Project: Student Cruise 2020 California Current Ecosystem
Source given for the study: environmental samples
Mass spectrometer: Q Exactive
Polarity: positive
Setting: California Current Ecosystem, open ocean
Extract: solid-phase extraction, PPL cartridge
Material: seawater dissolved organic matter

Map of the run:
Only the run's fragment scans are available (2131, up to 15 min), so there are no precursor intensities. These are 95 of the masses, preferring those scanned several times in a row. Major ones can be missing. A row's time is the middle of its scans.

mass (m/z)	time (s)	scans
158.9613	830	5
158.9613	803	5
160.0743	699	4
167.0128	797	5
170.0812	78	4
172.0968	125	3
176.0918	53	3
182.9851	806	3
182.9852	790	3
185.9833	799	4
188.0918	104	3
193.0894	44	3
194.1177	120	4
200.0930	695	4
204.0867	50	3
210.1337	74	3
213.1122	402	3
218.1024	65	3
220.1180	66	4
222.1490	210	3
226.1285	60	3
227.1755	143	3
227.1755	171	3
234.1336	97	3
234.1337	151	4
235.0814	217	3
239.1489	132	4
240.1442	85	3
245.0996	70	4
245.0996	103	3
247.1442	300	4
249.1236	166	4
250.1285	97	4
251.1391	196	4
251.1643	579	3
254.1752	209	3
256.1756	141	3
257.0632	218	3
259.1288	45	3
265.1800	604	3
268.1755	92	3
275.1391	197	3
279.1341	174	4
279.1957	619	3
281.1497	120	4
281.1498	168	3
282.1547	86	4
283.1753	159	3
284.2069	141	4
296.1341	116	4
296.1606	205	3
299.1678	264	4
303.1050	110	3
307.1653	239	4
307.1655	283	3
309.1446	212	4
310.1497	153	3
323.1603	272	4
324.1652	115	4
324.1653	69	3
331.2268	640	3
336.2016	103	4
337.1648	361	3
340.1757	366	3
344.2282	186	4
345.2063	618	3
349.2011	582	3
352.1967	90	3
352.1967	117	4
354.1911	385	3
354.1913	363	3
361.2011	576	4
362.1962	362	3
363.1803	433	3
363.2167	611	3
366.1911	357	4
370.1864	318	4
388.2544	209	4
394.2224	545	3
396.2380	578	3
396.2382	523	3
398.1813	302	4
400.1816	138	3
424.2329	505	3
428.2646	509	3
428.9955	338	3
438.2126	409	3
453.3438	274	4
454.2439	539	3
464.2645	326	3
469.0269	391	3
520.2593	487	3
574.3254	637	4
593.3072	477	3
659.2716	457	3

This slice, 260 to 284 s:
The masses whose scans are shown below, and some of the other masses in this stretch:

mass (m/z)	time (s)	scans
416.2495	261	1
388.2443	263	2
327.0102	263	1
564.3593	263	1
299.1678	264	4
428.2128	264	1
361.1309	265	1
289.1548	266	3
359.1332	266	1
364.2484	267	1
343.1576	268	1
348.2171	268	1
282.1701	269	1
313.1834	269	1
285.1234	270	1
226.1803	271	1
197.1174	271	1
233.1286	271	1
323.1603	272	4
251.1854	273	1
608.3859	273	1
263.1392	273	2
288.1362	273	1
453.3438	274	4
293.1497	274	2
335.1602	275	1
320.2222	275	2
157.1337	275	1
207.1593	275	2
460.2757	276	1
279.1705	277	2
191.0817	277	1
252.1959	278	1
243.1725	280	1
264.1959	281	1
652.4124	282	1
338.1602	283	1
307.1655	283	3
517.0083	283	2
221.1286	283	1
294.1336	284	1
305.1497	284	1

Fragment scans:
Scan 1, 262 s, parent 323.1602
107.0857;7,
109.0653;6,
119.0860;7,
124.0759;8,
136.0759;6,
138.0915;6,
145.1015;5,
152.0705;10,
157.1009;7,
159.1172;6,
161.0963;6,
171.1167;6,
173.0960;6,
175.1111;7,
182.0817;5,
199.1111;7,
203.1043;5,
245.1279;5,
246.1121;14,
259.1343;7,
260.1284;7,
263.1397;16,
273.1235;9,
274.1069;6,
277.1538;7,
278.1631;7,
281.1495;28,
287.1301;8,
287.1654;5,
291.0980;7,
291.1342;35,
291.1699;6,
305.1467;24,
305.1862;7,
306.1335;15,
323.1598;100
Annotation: Ion C16H23N2O5+, likely [M+H]+ of C16H22N2O5; structure open. Estimated probability 0.91. Likely class: Carboxylic acids and derivatives. A better scan would help confirm this.
Fragment ions:
  107.0857 = C8H11+
  109.0653 = C7H9O+
  119.0860 = C9H11+
  124.0759 = C7H10NO+
  136.0759 = C8H10NO+
  138.0915 = C8H12NO+
  152.0705 = C8H10NO2+
  157.1009 = C12H13+
  159.1172 = C12H15+
  161.0963 = C11H13O+
  171.1167 = C13H15+
  173.0960 = C12H13O+
  182.0817 = C9H12NO3+
  203.1043 = C8H15N2O4+
  260.1284 = C15H18NO3+
  263.1397 = C14H19N2O3+
  273.1235 = C15H17N2O3+
  278.1631 = C15H22N2O3+•
  291.1342 = C15H19N2O4+
  323.1598 = precursor
Structure candidates for C16H22N2O5 [M+H]+, most likely first:
  COC(=O)C(N)CCC(=O)NC(Cc1ccccc1)C(=O)OC (in silico): 0.17
  something else: 0.83

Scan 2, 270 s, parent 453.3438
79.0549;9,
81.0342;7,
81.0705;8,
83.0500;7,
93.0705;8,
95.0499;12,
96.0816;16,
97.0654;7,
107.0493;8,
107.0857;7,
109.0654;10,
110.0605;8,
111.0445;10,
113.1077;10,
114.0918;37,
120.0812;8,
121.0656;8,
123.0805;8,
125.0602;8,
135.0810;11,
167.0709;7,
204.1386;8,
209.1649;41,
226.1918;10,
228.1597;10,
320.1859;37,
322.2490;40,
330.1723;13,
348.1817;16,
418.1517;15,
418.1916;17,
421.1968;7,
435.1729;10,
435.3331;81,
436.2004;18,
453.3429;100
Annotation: Composition C24H45N4O4+; not identified further. A better scan would help confirm this. Estimated probability 0.93.
Fragment ions:
  79.0549 = C6H7+
  81.0342 = C5H5O+
  81.0705 = C6H9+
  83.0500 = C5H7O+
  93.0705 = C7H9+
  95.0499 = C6H7O+
  96.0816 = C6H10N+
  97.0654 = C6H9O+
  107.0493 = C7H7O+
  107.0857 = C8H11+
  109.0654 = C7H9O+
  110.0605 = C6H8NO+
  111.0445 = C6H7O2+
  113.1077 = C6H13N2+
  114.0918 = C6H12NO+
  120.0812 = C8H10N+
  121.0656 = C8H9O+
  123.0805 = C8H11O+
  125.0602 = C7H9O2+
  135.0810 = C9H11O+
  167.0709 = C9H11O3+
  204.1386 = C13H18NO+
  209.1649 = C12H21N2O+
  226.1918 = C12H24N3O+
  228.1597 = C12H22NO3+
  435.3331 = C24H43N4O3+
  453.3429 = precursor

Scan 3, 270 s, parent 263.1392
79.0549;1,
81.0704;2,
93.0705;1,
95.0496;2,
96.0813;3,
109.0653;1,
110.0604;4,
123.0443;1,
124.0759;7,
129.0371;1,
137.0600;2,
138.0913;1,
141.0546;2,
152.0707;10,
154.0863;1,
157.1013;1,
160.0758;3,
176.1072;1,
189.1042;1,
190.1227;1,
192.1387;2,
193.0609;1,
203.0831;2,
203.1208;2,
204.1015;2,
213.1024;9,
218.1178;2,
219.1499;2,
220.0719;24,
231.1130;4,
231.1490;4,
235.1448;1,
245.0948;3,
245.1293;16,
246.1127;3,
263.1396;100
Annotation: Tentative composition C14H19N2O3+. Estimated probability 0.64.
Fragment ions:
  79.0549 = C6H7+
  81.0704 = C6H9+
  93.0705 = C7H9+
  95.0496 = C6H7O+
  96.0813 = C6H10N+
  109.0653 = C7H9O+
  110.0604 = C6H8NO+
  123.0443 = C7H7O2+
  124.0759 = C7H10NO+
  137.0600 = C8H9O2+
  138.0913 = C8H12NO+
  141.0546 = C7H9O3+
  152.0707 = C8H10NO2+
  154.0863 = C8H12NO2+
  157.1013 = C12H13+
  160.0758 = C10H10NO+
  176.1072 = C11H14NO+
  190.1227 = C12H16NO+
  192.1387 = C12H18NO+
  193.0609 = C9H9N2O3+
  203.0831 = C11H11N2O2+
  213.1024 = C13H13N2O+
  218.1178 = C13H16NO2+
  219.1499 = C13H19N2O+
  231.1130 = C13H15N2O2+
  235.1448 = C13H19N2O2+
  245.1293 = C14H17N2O2+
  246.1127 = C14H16NO3+
  263.1396 = precursor

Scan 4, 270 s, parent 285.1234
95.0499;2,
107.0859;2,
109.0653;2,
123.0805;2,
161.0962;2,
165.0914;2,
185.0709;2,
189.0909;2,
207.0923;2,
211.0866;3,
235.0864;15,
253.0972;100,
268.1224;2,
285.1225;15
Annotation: Ion C16H17N2O3+, likely [M+H]+ of C16H16N2O3; structure open. Estimated probability 0.97.
Fragment ions:
  253.0972 = C15H13N2O2+
  285.1225 = precursor

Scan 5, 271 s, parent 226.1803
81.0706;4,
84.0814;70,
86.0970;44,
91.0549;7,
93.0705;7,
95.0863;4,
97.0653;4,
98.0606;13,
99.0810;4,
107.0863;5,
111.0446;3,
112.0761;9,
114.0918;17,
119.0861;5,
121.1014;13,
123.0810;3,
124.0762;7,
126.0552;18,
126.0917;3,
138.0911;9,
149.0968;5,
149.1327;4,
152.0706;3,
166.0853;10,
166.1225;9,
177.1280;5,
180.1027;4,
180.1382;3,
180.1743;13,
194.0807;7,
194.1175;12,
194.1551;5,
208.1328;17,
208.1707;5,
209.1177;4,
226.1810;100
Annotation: Composition C13H24NO2+; not identified further. Estimated probability 0.96.
Fragment ions:
  81.0706 = C6H9+
  84.0814 = C5H10N+
  86.0970 = C5H12N+
  91.0549 = C7H7+
  93.0705 = C7H9+
  95.0863 = C7H11+
  97.0653 = C6H9O+
  98.0606 = C5H8NO+
  99.0810 = C6H11O+
  107.0863 = C8H11+
  111.0446 = C6H7O2+
  112.0761 = C6H10NO+
  114.0918 = C6H12NO+
  119.0861 = C9H11+
  121.1014 = C9H13+
  123.0810 = C8H11O+
  124.0762 = C7H10NO+
  126.0552 = C6H8NO2+
  126.0917 = C7H12NO+
  138.0911 = C8H12NO+
  149.0968 = C10H13O+
  149.1327 = C11H17+
  166.1225 = C10H16NO+
  177.1280 = C12H17O+
  180.1382 = C11H18NO+
  194.1551 = C12H20NO+
  208.1707 = C13H22NO+
  226.1810 = precursor

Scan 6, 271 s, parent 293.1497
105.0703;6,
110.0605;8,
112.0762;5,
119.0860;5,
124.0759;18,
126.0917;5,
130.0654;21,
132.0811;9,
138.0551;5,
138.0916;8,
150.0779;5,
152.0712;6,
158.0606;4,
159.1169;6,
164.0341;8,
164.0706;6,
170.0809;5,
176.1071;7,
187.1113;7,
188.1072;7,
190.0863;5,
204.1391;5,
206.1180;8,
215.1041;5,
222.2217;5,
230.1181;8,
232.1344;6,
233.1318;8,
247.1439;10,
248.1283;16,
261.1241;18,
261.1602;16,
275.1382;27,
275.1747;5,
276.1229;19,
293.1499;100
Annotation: Ion C15H21N2O4+, likely [M+H]+ of C15H20N2O4; structure open. Estimated probability 0.81.
Fragment ions:
  105.0703 = C8H9+
  110.0605 = C6H8NO+
  112.0762 = C6H10NO+
  119.0860 = C9H11+
  124.0759 = C7H10NO+
  126.0917 = C7H12NO+
  130.0654 = C9H8N+
  132.0811 = C9H10N+
  138.0551 = C7H8NO2+
  138.0916 = C8H12NO+
  152.0712 = C8H10NO2+
  158.0606 = C10H8NO+
  159.1169 = C12H15+
  164.0341 = C8H6NO3+
  164.0706 = C9H10NO2+
  170.0809 = C8H12NO3+
  176.1071 = C11H14NO+
  188.1072 = C12H14NO+
  190.0863 = C11H12NO2+
  204.1391 = C13H18NO+
  206.1180 = C12H16NO2+
  215.1041 = C9H15N2O4+
  230.1181 = C14H16NO2+
  232.1344 = C14H18NO2+
  248.1283 = C14H18NO3+
  261.1241 = C14H17N2O3+
  293.1499 = precursor
Structure candidates, most likely first:
  Bripiodionen, CC(C)C1OC(=C2C(=O)C(CC(N)=O)N=C2O)C=CC1C as [M+H]+: 0.13
  Ribaline, Cn1c2c(c(=O)c3cc(O)ccc31)CC(C(C)(C)O)O2 as [M+NH4]+: 0.05
  Epiderstatin, CC1CC(C)C(O)=NC1=CC(=O)CC1CC(=O)N=C(O)C1 as [M+H]+: 0.03
  something else: 0.79

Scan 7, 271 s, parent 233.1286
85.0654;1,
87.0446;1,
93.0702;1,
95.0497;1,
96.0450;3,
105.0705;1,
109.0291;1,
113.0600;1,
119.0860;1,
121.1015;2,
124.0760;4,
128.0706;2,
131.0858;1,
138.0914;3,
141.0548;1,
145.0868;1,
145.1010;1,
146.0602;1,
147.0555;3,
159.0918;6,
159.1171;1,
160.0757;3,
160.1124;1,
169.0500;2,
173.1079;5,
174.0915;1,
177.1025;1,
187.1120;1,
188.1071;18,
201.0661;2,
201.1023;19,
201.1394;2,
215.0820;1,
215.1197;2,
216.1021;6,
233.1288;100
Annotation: Composition C13H17N2O2+; not identified further. Estimated probability 0.99.
Fragment ions:
  85.0654 = C5H9O+
  87.0446 = C4H7O2+
  93.0702 = C7H9+
  95.0497 = C6H7O+
  96.0450 = C5H6NO+
  105.0705 = C8H9+
  109.0291 = C6H5O2+
  113.0600 = C6H9O2+
  119.0860 = C9H11+
  121.1015 = C9H13+
  124.0760 = C7H10NO+
  128.0706 = C6H10NO2+
  131.0858 = C10H11+
  138.0914 = C8H12NO+
  146.0602 = C9H8NO+
  147.0555 = C8H7N2O+
  159.0918 = C10H11N2+
  159.1171 = C12H15+
  160.0757 = C10H10NO+
  160.1124 = C11H14N+
  173.1079 = C11H13N2+
  174.0915 = C11H12NO+
  177.1025 = C10H13N2O+
  188.1071 = C12H14NO+
  201.1023 = C12H13N2O+
  215.1197 = C13H15N2O+
  216.1021 = C13H14NO2+
  233.1288 = precursor

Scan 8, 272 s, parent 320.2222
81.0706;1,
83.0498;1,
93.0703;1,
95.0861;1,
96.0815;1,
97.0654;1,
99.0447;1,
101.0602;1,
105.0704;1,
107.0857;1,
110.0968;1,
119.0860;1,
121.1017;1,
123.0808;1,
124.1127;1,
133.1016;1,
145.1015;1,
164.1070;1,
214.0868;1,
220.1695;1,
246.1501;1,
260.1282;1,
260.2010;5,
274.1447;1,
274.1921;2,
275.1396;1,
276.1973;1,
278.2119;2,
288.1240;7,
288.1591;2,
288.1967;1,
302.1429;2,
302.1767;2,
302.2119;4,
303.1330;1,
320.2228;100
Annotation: Composition C19H30NO3+; not identified further. Estimated probability 0.99.
Fragment ions:
  81.0706 = C6H9+
  83.0498 = C5H7O+
  93.0703 = C7H9+
  95.0861 = C7H11+
  96.0815 = C6H10N+
  97.0654 = C6H9O+
  99.0447 = C5H7O2+
  101.0602 = C5H9O2+
  105.0704 = C8H9+
  107.0857 = C8H11+
  110.0968 = C7H12N+
  119.0860 = C9H11+
  121.1017 = C9H13+
  123.0808 = C8H11O+
  124.1127 = C8H14N+
  164.1070 = C10H14NO+
  220.1695 = C14H22NO+
  246.1501 = C15H20NO2+
  260.2010 = C17H26NO+
  276.1973 = C17H26NO2+
  278.2119 = C17H28NO2+
  288.1967 = C18H26NO2+
  302.2119 = C19H28NO2+
  320.2228 = precursor
Structure candidates, most likely first:
  19-hydroxyandrost-4-ene-3,17-dione, CC12CCC3C(CCC4=CC(=O)CCC43CO)C1CCC2=O as [M+NH4]+: 0.23
  CC(=O)OC1CCC2C3CCC4CNC(=O)CC4C3CCC12C as [M+H]+: 0.06
  CC(=O)OC1CCC2C3CCC4CC(=O)CCN4C3CCC12C as [M+H]+: 0.06
  something else: 0.65

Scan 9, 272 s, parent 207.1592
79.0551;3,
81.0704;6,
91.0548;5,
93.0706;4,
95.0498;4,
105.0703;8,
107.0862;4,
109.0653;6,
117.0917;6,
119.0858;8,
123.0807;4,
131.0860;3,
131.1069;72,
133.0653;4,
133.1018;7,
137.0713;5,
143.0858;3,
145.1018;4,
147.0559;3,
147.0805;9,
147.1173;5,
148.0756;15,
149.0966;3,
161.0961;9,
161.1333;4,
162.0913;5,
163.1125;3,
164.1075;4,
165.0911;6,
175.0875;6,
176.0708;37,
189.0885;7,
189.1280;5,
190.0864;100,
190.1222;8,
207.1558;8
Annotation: Tentative composition C10H23O4+.

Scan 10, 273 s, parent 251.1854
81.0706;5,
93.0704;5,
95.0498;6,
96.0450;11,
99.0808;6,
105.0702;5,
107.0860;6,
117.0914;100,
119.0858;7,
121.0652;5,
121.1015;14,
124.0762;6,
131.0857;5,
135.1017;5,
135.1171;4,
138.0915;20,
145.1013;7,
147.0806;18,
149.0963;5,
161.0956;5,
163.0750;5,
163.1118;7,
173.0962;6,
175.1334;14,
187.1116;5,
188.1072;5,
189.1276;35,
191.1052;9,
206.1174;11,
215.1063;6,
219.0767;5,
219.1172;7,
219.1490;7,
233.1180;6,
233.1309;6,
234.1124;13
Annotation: Ion C12H27O5+, likely [M+H]+ of C12H26O5; structure open. Estimated probability 0.93. Likely class: Organooxygen compounds.
Fragment ions:
  81.0706 = C6H9+
  93.0704 = C7H9+
  95.0498 = C6H7O+
  99.0808 = C6H11O+
  105.0702 = C8H9+
  107.0860 = C8H11+
  117.0914 = C6H13O2+
  119.0858 = C9H11+
  121.0652 = C8H9O+
  121.1015 = C9H13+
  131.0857 = C10H11+
  135.1017 = C6H15O3+
  135.1171 = C10H15+
  149.0963 = C10H13O+
  163.1118 = C11H15O+
  175.1334 = C9H19O3+

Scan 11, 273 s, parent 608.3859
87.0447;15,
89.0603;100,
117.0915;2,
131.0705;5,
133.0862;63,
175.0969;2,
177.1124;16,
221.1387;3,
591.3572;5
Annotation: Formula C26H54O14, ion [M+NH4]+. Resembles HO-PEG13-OH (O(CCO)CCOCCOCCOCCOCCOCCOCCOCCOCCOCCOCCOCCO) but not peak for peak; possibly an isomer.
Fragment ions:
  87.0447 = C4H7O2+
  89.0603 = C4H9O2+
  117.0915 = C6H13O2+
  177.1124 = C8H17O4+
  221.1387 = C10H21O5+

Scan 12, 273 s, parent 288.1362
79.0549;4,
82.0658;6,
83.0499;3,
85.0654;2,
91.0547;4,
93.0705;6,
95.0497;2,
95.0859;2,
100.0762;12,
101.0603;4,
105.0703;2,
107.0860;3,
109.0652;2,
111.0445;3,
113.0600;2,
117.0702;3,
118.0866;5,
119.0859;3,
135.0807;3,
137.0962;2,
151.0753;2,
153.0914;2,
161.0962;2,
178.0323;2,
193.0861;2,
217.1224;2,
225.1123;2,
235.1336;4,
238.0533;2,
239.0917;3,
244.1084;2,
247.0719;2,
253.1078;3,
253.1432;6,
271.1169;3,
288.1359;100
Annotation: Small ions: 161.0962 C11H13O+, 137.0962 C9H13O+, 135.0807 C9H11O+, 119.0859 C9H11+, 118.0866 C5H12NO2+, 117.0702 C9H9+, 113.0600 C6H9O2+, 111.0445 C6H7O2+, 109.0652 C7H9O+, 107.0860 C8H11+, 105.0703 C8H9+, 101.0603 C5H9O2+, 100.0762 C5H10NO+, 95.0859 C7H11+, 95.0497 C6H7O+, 93.0705 C7H9+, 91.0547 C7H7+, 85.0654 C5H9O+, 83.0499 C5H7O+, 82.0658 C5H8N+, 79.0549 C6H7+. No confident formula. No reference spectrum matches.

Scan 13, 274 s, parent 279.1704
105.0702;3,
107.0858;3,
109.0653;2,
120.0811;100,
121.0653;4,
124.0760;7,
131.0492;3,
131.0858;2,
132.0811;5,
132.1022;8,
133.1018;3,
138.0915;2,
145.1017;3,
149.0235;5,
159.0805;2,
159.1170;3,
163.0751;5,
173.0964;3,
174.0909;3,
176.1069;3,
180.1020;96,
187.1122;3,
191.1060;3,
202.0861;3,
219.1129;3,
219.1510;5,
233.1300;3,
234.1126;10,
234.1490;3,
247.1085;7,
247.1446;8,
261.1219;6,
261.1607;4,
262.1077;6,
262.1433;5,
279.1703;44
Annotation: Ion C15H23N2O3+, likely [M+H]+ of C15H22N2O3; structure open. Estimated probability 0.91. Likely class: Carboxylic acids and derivatives.
Fragment ions:
  120.0811 = C8H10N+
  124.0760 = C7H10NO+
  132.0811 = C9H10N+
  132.1022 = C6H14NO2+
  149.0235 = C8H5O3+
  163.0751 = C10H11O2+
  180.1020 = C10H14NO2+
  219.1510 = C13H19N2O+
  234.1126 = C13H16NO3+
  247.1446 = C14H19N2O2+
  279.1703 = precursor

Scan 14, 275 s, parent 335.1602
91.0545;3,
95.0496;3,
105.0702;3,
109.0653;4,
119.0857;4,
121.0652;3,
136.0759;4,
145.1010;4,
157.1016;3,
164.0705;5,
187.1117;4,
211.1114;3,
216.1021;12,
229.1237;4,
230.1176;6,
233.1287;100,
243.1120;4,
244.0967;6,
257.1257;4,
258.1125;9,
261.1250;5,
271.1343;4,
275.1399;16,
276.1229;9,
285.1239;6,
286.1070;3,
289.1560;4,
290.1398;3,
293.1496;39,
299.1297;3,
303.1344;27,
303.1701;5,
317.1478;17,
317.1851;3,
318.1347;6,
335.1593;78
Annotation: Losses from the precursor: CH4O to 303.1344, C2H2O to 293.1496, C2H4O2 to 275.1399. No confident formula. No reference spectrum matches.

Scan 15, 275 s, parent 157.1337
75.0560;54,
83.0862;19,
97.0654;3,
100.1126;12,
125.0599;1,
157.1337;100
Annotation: Tentatively 1-cyclohexyl-3-methylurea, CNC(=O)NC1CCCCC1 (C8H16N2O, [M+H]+). Estimated probability 0.61.
Fragment ions:
  75.0560 = C2H7N2O+
  83.0862 = C6H11+
  97.0654 = C6H9O+
  100.1126 = C6H14N+
  157.1337 = precursor
Structure candidates for C8H16N2O [M+H]+, most likely first:
  1-cyclohexyl-3-methylurea, CNC(=O)NC1CCCCC1: 0.61
  something else: 0.39

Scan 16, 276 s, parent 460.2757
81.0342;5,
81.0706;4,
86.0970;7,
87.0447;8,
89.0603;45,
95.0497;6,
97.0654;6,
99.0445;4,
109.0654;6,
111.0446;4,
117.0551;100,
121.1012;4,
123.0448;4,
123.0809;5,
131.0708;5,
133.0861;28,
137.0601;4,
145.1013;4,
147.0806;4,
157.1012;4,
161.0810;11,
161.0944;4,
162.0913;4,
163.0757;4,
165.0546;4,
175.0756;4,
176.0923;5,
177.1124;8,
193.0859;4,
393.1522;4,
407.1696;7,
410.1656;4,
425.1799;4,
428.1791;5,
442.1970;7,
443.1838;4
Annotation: Ion C19H42NO11+, likely [M+NH4]+ of C19H38O11; structure open. Estimated probability 0.97.
Fragment ions:
  81.0342 = C5H5O+
  87.0447 = C4H7O2+
  89.0603 = C4H9O2+
  95.0497 = C6H7O+
  97.0654 = C6H9O+
  109.0654 = C7H9O+
  111.0446 = C6H7O2+
  117.0551 = C5H9O3+
  123.0448 = C7H7O2+
  123.0809 = C8H11O+
  131.0708 = C6H11O3+
  137.0601 = C8H9O2+
  157.1012 = C12H13+
  161.0810 = C7H13O4+
  163.0757 = C10H11O2+
  165.0546 = C9H9O3+
  176.0923 = C7H14NO4+
  177.1124 = C8H17O4+
  193.0859 = C11H13O3+
Structure candidates for C19H38O11 [M+NH4]+, most likely first:
  COC(=O)COCCOCCOCCOCCOCCOCCOCCOCCO: 0.07
  O=C(O)CCOCCOCCOCCOCCOCCOCCOCCOCCO: 0.05
  something else: 0.88

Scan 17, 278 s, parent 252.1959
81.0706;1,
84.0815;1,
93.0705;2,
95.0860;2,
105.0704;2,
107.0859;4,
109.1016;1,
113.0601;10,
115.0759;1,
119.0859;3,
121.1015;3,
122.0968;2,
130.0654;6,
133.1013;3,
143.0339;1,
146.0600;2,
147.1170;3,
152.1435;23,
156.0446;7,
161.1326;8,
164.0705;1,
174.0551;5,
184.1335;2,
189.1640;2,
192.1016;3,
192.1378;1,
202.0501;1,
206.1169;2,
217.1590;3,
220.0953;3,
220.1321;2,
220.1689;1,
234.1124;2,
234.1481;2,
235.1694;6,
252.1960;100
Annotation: Composition C15H26NO2+; not identified further. Estimated probability 0.99.
Fragment ions:
  81.0706 = C6H9+
  84.0815 = C5H10N+
  93.0705 = C7H9+
  95.0860 = C7H11+
  105.0704 = C8H9+
  107.0859 = C8H11+
  109.1016 = C8H13+
  113.0601 = C6H9O2+
  115.0759 = C6H11O2+
  119.0859 = C9H11+
  121.1015 = C9H13+
  122.0968 = C8H12N+
  130.0654 = C9H8N+
  147.1170 = C11H15+
  152.1435 = C10H18N+
  161.1326 = C12H17+
  184.1335 = C10H18NO2+
  189.1640 = C14H21+
  217.1590 = C15H21O+
  235.1694 = C15H23O2+
  252.1960 = precursor

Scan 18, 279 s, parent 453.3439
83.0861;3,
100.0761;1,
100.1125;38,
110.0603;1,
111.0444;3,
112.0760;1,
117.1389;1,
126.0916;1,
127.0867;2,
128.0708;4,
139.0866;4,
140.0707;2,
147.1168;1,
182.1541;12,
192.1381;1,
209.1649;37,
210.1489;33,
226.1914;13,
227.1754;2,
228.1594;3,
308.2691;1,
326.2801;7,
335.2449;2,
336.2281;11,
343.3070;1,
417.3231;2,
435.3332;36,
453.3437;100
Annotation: Composition C24H45N4O4+; not identified further. Estimated probability 1.00. Likely class: Lactams.
Fragment ions:
  83.0861 = C6H11+
  100.1125 = C6H14N+
  111.0444 = C6H7O2+
  127.0867 = C6H11N2O+
  128.0708 = C6H10NO2+
  139.0866 = C7H11N2O+
  140.0707 = C7H10NO2+
  182.1541 = C11H20NO+
  209.1649 = C12H21N2O+
  210.1489 = C12H20NO2+
  226.1914 = C12H24N3O+
  227.1754 = C12H23N2O2+
  228.1594 = C12H22NO3+
  335.2449 = C18H31N4O2+
  417.3231 = C24H41N4O2+
  435.3332 = C24H43N4O3+
  453.3437 = precursor

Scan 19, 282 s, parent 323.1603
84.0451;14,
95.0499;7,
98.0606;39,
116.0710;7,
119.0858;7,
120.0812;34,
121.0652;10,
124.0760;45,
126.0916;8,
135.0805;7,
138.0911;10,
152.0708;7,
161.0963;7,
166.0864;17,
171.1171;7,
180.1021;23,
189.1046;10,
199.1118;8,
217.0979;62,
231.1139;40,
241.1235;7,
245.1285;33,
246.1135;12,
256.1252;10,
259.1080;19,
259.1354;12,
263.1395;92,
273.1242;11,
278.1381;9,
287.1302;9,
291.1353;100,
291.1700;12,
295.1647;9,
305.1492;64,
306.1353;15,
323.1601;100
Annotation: Ion C16H23N2O5+, likely [M+H]+ of C16H22N2O5; structure open. Estimated probability 0.95. Likely class: Carboxylic acids and derivatives.
Fragment ions:
  84.0451 = C4H6NO+
  95.0499 = C6H7O+
  98.0606 = C5H8NO+
  116.0710 = C5H10NO2+
  119.0858 = C9H11+
  120.0812 = C8H10N+
  121.0652 = C8H9O+
  124.0760 = C7H10NO+
  126.0916 = C7H12NO+
  135.0805 = C9H11O+
  138.0911 = C8H12NO+
  152.0708 = C8H10NO2+
  161.0963 = C11H13O+
  166.0864 = C9H12NO2+
  171.1171 = C13H15+
  180.1021 = C10H14NO2+
  199.1118 = C14H15O+
  217.0979 = C12H13N2O2+
  231.1139 = C13H15N2O2+
  245.1285 = C14H17N2O2+
  246.1135 = C14H16NO3+
  259.1080 = C14H15N2O3+
  263.1395 = C14H19N2O3+
  273.1242 = C15H17N2O3+
  291.1353 = C15H19N2O4+
  306.1353 = C16H20NO5+
  323.1601 = precursor

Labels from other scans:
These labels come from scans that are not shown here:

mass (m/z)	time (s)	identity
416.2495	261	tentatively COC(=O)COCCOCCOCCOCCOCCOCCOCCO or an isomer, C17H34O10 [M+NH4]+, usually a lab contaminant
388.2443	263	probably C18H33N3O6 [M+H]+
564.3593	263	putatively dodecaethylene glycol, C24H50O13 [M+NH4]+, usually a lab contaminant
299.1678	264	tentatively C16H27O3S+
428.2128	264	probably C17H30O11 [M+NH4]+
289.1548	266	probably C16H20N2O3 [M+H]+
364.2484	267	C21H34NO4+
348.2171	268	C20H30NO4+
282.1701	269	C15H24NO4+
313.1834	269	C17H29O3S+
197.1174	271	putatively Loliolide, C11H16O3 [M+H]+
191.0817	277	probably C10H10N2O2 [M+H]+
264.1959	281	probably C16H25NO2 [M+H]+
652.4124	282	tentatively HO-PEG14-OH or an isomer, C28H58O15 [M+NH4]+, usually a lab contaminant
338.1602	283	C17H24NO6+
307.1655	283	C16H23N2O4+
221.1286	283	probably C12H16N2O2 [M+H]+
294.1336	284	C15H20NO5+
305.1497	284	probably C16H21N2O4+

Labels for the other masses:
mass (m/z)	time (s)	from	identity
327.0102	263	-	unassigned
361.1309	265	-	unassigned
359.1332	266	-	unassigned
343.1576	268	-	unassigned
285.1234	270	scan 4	probably C16H16N2O3 [M+H]+
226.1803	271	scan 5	C13H24NO2+
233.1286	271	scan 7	C13H17N2O2+
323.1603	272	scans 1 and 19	probably C16H22N2O5 [M+H]+
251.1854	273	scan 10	probably C12H26O5 [M+H]+
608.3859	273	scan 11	tentatively HO-PEG13-OH or an isomer, C26H54O14 [M+NH4]+, usually a lab contaminant
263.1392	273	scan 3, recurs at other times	tentatively C14H19N2O3+ (perhaps background, or a peak's tail)
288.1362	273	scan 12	unassigned
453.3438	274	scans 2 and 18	probably C24H45N4O4+
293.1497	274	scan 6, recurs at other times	probably C15H20N2O4 [M+H]+ (perhaps background, or a peak's tail)
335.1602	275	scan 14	unassigned
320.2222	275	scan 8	C19H30NO3+
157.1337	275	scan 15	tentatively 1-cyclohexyl-3-methylurea, C8H16N2O [M+H]+, usually a lab contaminant
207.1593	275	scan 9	tentatively C10H23O4+
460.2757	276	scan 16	probably C19H38O11 [M+NH4]+
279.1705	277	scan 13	probably C15H22N2O3 [M+H]+
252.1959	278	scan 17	C15H26NO2+
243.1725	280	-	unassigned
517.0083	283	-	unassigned